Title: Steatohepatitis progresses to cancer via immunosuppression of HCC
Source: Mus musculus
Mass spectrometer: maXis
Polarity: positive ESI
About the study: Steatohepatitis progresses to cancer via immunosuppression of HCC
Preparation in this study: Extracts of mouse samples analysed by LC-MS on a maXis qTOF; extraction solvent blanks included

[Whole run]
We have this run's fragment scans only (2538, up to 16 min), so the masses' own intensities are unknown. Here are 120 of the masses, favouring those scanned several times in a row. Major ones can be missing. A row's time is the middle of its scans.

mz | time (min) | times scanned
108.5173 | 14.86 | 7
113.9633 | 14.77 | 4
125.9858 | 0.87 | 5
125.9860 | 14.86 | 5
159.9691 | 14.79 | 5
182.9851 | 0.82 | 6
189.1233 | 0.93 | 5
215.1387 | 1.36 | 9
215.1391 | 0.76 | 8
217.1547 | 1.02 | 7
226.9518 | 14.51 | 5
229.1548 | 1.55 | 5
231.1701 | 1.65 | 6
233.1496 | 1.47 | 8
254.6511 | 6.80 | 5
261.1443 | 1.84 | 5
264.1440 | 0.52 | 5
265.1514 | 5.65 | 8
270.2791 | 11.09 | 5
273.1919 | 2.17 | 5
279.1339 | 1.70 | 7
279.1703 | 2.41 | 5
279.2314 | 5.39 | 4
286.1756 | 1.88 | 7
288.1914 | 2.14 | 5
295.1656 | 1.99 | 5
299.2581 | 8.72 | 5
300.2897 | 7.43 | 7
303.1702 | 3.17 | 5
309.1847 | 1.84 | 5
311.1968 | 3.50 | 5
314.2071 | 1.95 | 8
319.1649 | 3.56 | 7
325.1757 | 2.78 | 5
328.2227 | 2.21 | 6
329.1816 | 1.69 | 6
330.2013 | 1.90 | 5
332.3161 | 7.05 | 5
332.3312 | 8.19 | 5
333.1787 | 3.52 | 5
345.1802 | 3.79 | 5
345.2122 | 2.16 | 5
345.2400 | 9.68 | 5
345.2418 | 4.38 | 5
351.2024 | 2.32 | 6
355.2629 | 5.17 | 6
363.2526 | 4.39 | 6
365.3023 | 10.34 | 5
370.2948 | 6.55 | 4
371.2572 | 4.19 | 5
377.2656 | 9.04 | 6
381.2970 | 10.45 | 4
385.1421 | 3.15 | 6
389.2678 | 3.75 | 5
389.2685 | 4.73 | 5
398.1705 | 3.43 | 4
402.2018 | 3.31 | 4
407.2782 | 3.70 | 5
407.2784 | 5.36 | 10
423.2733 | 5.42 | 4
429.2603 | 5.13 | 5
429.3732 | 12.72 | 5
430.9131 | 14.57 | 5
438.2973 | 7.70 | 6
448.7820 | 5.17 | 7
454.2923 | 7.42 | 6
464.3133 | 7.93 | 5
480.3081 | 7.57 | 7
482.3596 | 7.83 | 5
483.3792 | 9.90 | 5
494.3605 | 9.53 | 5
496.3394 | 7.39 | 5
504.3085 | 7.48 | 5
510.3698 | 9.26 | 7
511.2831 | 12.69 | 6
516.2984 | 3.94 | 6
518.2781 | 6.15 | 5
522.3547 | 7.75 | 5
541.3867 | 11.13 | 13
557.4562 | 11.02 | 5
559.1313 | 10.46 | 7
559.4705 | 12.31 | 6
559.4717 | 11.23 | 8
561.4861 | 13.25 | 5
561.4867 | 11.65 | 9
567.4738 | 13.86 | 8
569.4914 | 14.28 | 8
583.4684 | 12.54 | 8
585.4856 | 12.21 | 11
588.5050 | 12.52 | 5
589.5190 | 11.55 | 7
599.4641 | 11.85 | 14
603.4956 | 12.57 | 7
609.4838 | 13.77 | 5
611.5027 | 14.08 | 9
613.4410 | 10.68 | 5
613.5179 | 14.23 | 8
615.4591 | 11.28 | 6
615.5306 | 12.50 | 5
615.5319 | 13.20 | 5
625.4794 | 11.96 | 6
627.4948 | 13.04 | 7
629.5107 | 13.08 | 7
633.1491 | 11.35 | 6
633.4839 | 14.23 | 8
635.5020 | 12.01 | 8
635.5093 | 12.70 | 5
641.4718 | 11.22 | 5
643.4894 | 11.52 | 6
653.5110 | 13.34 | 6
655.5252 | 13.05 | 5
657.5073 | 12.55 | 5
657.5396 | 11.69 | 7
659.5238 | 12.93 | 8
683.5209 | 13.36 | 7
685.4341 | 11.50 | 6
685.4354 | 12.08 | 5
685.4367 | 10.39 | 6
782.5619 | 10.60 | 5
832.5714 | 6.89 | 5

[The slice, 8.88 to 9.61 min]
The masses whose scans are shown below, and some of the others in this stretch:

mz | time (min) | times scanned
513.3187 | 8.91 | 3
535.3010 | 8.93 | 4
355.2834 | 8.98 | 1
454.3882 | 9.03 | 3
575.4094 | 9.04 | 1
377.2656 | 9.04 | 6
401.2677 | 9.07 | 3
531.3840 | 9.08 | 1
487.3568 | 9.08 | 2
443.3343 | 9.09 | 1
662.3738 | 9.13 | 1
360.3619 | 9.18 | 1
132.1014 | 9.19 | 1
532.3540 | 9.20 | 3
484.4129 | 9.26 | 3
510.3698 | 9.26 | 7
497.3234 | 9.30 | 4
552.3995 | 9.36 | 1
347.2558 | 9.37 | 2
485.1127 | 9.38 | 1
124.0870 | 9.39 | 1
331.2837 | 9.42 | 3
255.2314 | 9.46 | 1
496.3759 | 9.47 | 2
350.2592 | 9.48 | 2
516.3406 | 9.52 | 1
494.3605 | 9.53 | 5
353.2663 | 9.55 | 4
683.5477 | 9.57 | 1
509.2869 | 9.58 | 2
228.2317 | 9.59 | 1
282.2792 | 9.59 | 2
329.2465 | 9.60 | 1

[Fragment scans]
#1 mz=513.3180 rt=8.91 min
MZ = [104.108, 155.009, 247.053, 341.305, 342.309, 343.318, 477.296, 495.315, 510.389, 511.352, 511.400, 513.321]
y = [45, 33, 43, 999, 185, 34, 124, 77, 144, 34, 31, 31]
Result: Tentatively the lipid LPG 18:0 (C24H49O9P, [M+H]+). A better scan would help confirm this.
Peak formulas, by exact mass:
  m/z 513.321 precursor
  m/z 477.296 C24H46O7P+ (loss of 2 H2O)
  m/z 341.305 C21H41O3+

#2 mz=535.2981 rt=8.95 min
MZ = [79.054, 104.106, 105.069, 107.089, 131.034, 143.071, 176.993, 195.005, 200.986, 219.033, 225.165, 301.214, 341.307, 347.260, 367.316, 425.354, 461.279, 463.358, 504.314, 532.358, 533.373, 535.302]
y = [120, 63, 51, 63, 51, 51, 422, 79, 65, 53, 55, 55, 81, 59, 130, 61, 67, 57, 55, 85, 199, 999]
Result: Comes out with scan 1, and the two masses fit one molecule, C24H49O9P, as [M+H]+ there and [M+Na]+ here. That would make the ion C24H49NaO9P+.

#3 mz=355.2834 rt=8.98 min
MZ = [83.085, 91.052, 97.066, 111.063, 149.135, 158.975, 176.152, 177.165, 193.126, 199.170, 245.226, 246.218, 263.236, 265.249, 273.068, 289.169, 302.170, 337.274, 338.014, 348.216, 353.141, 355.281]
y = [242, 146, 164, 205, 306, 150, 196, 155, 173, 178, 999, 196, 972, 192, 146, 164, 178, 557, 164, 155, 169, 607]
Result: Likely the lipid MG 18:2 (C21H38O4, [M+H]+).

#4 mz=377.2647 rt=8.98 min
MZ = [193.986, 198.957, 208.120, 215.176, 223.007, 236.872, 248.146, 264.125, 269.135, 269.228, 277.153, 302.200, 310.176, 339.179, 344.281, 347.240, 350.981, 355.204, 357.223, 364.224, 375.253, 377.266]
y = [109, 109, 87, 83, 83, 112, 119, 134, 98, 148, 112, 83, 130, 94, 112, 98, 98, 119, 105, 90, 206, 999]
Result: Appears at about the same time as scan 3, and the two masses fit one molecule, C21H38O4, as [M+H]+ there and [M+Na]+ here. The ion is then C21H38NaO4+.

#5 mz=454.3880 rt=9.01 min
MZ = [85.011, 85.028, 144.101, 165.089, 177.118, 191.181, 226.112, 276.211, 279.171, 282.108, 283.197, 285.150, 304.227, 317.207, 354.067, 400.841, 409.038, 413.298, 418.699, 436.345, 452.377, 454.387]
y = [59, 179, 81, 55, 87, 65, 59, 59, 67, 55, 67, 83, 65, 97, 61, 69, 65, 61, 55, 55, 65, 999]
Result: Ion formula probably C27H52NO4+.

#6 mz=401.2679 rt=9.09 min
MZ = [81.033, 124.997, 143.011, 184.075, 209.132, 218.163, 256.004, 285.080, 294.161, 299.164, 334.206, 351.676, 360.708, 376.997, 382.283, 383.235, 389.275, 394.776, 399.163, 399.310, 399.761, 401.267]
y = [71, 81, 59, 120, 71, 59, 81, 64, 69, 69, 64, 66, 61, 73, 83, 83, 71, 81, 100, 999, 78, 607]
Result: Ion formula probably C25H37O4+. A better scan would help confirm this. Much of the strong signal is not assigned to this ion.

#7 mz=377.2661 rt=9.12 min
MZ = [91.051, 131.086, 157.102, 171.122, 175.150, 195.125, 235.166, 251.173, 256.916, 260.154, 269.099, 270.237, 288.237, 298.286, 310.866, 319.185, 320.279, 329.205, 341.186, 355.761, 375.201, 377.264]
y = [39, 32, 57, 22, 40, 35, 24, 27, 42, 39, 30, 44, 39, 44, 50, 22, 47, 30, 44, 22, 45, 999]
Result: Appears at about the same time as scan 3, and together they fit one molecule, C21H38O4, as [M+H]+ there and [M+Na]+ here. So this ion is probably C21H38NaO4+.

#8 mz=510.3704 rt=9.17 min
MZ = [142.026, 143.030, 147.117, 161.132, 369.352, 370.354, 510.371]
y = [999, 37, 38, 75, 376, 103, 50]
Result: Likely CC(C)CCCC(C)C1CCC2C3CC=C4CC(OP(=O)(O)OCCN)CCC4(C)C3CCC12C or a close isomer (C29H52NO4P, [M+H]+). Likely class: Steroids and steroid derivatives.
Peak formulas, by exact mass:
  m/z 510.371 precursor
  m/z 161.132 C12H17+
  m/z 142.026 C2H9NO4P+
Chance of each structure for C29H52NO4P [M+H]+:
  CC(C)CCCC(C)C1CCC2C3CC=C4CC(OP(=O)(O)OCCN)CCC4(C)C3CCC12C (0.36)
  other (0.64)

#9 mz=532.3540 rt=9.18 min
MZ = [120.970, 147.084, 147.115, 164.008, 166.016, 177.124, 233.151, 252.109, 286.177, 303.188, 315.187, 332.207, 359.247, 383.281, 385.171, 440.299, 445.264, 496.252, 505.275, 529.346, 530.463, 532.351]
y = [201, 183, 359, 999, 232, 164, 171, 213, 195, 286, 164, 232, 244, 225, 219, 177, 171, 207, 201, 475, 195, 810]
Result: Ion formula probably C29H52NNaO4P+. This ion alone may not settle the call.

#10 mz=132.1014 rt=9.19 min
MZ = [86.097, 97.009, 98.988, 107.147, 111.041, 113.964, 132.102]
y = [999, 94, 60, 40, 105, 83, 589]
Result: C6H14NO2+; most likely C6H13NO2 as [M+H]+. No structure assigned. Likely class: Carboxylic acids and derivatives.
Peak formulas, by exact mass:
  m/z 132.102 precursor
  m/z 86.097 C5H12N+ (loss of CH2O2)
Chance of each structure for C6H13NO2 [M+H]+:
  Leucine, CC(C)CC(N)C(=O)O (0.07)
  Isoleucine, CCC(C)C(N)C(=O)O (0.05)
  other (0.88)

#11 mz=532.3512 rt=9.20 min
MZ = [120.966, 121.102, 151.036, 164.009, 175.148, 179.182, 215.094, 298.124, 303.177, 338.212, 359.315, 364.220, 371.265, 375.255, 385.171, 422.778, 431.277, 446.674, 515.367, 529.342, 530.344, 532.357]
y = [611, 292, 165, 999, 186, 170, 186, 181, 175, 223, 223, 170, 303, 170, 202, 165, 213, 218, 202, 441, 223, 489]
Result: Ion formula probably C29H52NNaO4P+. This ion alone may not settle the call.

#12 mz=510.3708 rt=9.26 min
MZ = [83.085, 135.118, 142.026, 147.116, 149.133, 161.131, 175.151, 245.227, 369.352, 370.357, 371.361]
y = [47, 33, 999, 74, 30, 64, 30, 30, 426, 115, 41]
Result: Likely CC(C)CCCC(C)C1CCC2C3CC=C4CC(OP(=O)(O)OCCN)CCC4(C)C3CCC12C or a close isomer (C29H52NO4P, [M+H]+). Likely class: Steroids and steroid derivatives.
Peak formulas, by exact mass:
  m/z 369.352 C27H45+
  m/z 147.116 C11H15+
  m/z 142.026 C2H9NO4P+
  m/z 83.085 C6H11+
Chance of each structure for C29H52NO4P [M+H]+:
  CC(C)CCCC(C)C1CCC2C3CC=C4CC(OP(=O)(O)OCCN)CCC4(C)C3CCC12C (0.35)
  other (0.65)

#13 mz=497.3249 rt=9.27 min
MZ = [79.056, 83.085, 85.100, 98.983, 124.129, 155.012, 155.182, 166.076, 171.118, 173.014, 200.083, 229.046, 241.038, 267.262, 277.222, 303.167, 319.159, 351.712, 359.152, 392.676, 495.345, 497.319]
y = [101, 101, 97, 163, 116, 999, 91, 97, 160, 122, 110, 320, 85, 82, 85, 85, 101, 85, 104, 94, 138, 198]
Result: Ion formula probably C24H50O8P+. A better scan would help confirm this.

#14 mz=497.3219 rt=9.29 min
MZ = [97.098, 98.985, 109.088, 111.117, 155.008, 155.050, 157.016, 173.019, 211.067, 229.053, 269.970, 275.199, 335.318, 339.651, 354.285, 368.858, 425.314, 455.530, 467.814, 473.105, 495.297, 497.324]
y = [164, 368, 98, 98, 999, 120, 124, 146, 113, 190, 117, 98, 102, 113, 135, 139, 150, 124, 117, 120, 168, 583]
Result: Ion formula probably C24H50O8P+. A better scan would help confirm this. Much of the strong signal is not assigned to this ion.

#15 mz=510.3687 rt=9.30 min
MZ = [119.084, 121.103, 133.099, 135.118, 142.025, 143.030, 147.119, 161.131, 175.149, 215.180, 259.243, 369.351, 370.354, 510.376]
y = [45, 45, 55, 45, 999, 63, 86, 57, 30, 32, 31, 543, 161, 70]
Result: Tentatively CC(C)CCCC(C)C1CCC2C3CC=C4CC(OP(=O)(O)OCCN)CCC4(C)C3CCC12C or a related isomer (C29H52NO4P, [M+H]+). A better scan would help confirm this.
Peak formulas, by exact mass:
  m/z 369.351 C27H45+
  m/z 142.025 C2H9NO4P+
  m/z 119.084 C9H11+
Chance of each structure:
  CC(C)CCCC(C)C1CCC2C3CC=C4CC(OP(=O)(O)OCCN)CCC4(C)C3CCC12C as [M+H]+ (0.11)
  CC(C)CCCC(C)C1CCC2C3CC=C4CC(OP5(=O)OCCO5)CCC4(C)C3CCC12C as [M+NH4]+ (0.05)
  other (0.84)

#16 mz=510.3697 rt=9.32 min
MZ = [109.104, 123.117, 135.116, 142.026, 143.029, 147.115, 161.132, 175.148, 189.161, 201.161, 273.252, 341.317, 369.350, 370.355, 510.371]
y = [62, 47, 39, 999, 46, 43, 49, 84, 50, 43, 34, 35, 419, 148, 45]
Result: Likely CC(C)CCCC(C)C1CCC2C3CC=C4CC(OP(=O)(O)OCCN)CCC4(C)C3CCC12C or a close isomer (C29H52NO4P, [M+H]+). Likely class: Steroids and steroid derivatives.
Peak formulas, by exact mass:
  m/z 510.371 precursor
  m/z 369.350 C27H45+
  m/z 175.148 C13H19+
  m/z 161.132 C12H17+
  m/z 142.026 C2H9NO4P+
  m/z 123.117 C9H15+
Chance of each structure for C29H52NO4P [M+H]+:
  CC(C)CCCC(C)C1CCC2C3CC=C4CC(OP(=O)(O)OCCN)CCC4(C)C3CCC12C (0.35)
  other (0.65)

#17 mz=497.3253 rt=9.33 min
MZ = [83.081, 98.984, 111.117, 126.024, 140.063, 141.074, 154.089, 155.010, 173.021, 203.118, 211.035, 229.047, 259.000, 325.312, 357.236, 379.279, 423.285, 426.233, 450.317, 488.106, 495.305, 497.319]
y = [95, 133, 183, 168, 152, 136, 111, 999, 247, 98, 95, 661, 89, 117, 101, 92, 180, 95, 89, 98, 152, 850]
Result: Low-mass fragments fit 111.117 C8H15+.

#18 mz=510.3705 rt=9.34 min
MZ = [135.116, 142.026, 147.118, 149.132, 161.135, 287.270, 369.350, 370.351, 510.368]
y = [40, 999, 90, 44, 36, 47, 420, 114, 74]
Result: Tentatively CC(C)CCCC(C)C1CCC2C3CC=C4CC(OP(=O)(O)OCCN)CCC4(C)C3CCC12C or a related isomer (C29H52NO4P, [M+H]+). A better scan would help confirm this.
Peak formulas, by exact mass:
  m/z 510.368 precursor
  m/z 369.350 C27H45+
  m/z 149.132 C11H17+
  m/z 142.026 C2H9NO4P+
Chance of each structure for C29H52NO4P [M+H]+:
  CC(C)CCCC(C)C1CCC2C3CC=C4CC(OP(=O)(O)OCCN)CCC4(C)C3CCC12C (0.35)
  other (0.65)

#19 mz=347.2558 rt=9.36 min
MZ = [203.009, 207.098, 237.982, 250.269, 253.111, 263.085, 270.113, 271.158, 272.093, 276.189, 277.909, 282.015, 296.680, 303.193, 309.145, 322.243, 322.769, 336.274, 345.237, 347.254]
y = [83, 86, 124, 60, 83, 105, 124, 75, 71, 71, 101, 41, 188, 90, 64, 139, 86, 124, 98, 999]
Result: Composition C20H36NaO3+; not identified further. This ion alone may not settle the call.

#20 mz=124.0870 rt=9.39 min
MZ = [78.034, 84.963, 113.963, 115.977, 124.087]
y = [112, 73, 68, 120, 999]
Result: Ion formula probably C6H10N3+. A better scan would help confirm this.

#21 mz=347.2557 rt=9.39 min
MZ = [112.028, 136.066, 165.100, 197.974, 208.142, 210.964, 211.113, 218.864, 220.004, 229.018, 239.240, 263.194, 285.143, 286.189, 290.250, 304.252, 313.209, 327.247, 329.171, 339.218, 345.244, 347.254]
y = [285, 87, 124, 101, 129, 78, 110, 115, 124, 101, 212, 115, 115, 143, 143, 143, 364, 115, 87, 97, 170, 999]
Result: Ion formula probably C20H36NaO3+. This ion alone may not settle the call. Much of the strong signal is not assigned to this ion.

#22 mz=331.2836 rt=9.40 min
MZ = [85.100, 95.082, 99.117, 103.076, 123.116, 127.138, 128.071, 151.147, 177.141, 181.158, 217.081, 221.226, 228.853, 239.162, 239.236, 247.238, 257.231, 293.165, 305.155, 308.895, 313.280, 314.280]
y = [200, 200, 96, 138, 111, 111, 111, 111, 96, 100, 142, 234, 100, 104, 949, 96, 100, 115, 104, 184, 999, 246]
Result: Composition C19H39O4+; not identified further.

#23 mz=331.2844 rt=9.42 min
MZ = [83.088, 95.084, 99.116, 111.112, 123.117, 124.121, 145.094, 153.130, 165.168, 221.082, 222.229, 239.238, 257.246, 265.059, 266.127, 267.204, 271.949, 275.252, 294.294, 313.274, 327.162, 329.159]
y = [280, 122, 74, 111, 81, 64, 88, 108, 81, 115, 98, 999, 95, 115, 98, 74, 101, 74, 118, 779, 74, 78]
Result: Composition C19H39O4+; not identified further.

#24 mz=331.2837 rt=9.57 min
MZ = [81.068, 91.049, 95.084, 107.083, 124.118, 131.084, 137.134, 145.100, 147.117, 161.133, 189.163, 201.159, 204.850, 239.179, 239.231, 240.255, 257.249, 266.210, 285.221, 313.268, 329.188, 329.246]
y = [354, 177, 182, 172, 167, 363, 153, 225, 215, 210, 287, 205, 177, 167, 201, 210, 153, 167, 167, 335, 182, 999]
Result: Composition C19H39O4+; not identified further. A better scan would help confirm this. Much of the strong signal is not assigned to this ion.

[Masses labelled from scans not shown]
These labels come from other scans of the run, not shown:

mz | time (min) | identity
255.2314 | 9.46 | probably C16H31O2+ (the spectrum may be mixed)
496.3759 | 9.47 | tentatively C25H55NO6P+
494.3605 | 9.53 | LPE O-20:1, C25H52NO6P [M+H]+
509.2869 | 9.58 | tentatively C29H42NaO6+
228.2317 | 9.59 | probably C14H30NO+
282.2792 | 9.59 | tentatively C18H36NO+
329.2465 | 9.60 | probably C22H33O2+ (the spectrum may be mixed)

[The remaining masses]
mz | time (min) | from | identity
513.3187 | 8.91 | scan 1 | tentatively LPG 18:0, C24H49O9P [M+H]+
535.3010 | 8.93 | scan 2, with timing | probably [M+Na]+ of the molecule that gives 513.3187 (tentatively LPG 18:0)
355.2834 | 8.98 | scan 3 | likely MG 18:2, C21H38O4 [M+H]+
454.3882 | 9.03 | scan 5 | tentatively C27H52NO4+
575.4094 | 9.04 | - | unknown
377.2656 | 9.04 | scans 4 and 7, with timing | probably [M+Na]+ of the molecule that gives 355.2834 (likely MG 18:2)
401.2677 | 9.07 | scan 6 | tentatively C25H37O4+ (the spectrum may be mixed)
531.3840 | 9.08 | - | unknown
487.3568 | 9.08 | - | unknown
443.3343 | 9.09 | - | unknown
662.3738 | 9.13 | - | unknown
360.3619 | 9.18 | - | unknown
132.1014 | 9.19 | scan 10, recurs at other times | probably C6H13NO2 [M+H]+ (perhaps background, or a peak's tail)
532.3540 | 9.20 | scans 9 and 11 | tentatively C29H52NNaO4P+
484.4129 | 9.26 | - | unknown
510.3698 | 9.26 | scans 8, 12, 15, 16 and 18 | likely CC(C)CCCC(C)C1CCC2C3CC=C4CC(OP(=O)(O)OCCN)CCC4(C)C3CCC12C or an isomer, C29H52NO4P [M+H]+
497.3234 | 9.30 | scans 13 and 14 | tentatively C24H50O8P+
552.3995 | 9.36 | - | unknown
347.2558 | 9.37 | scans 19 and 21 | probably C20H36NaO3+
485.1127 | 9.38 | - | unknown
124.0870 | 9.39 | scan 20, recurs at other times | tentatively C6H10N3+ (perhaps background, or a peak's tail)
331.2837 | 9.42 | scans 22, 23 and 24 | probably C19H39O4+
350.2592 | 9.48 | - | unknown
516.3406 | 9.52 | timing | probably [M+Na]+ of the molecule that gives 494.3605 (LPE O-20:1)
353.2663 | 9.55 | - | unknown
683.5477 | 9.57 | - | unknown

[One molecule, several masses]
- At 8.91 min, 2 masses probably come from one molecule, tentatively LPG 18:0 (C24H49O9P): 513.3187 [M+H]+ and 535.3010 [M+Na]+.
- At 8.98 min, 2 masses probably come from one molecule, likely MG 18:2 (C21H38O4): 355.2834 [M+H]+ and 377.2656 [M+Na]+.
- At 9.53 min, 2 masses probably come from one molecule, LPE O-20:1 (C25H52NO6P): 494.3605 [M+H]+ and 516.3406 [M+Na]+.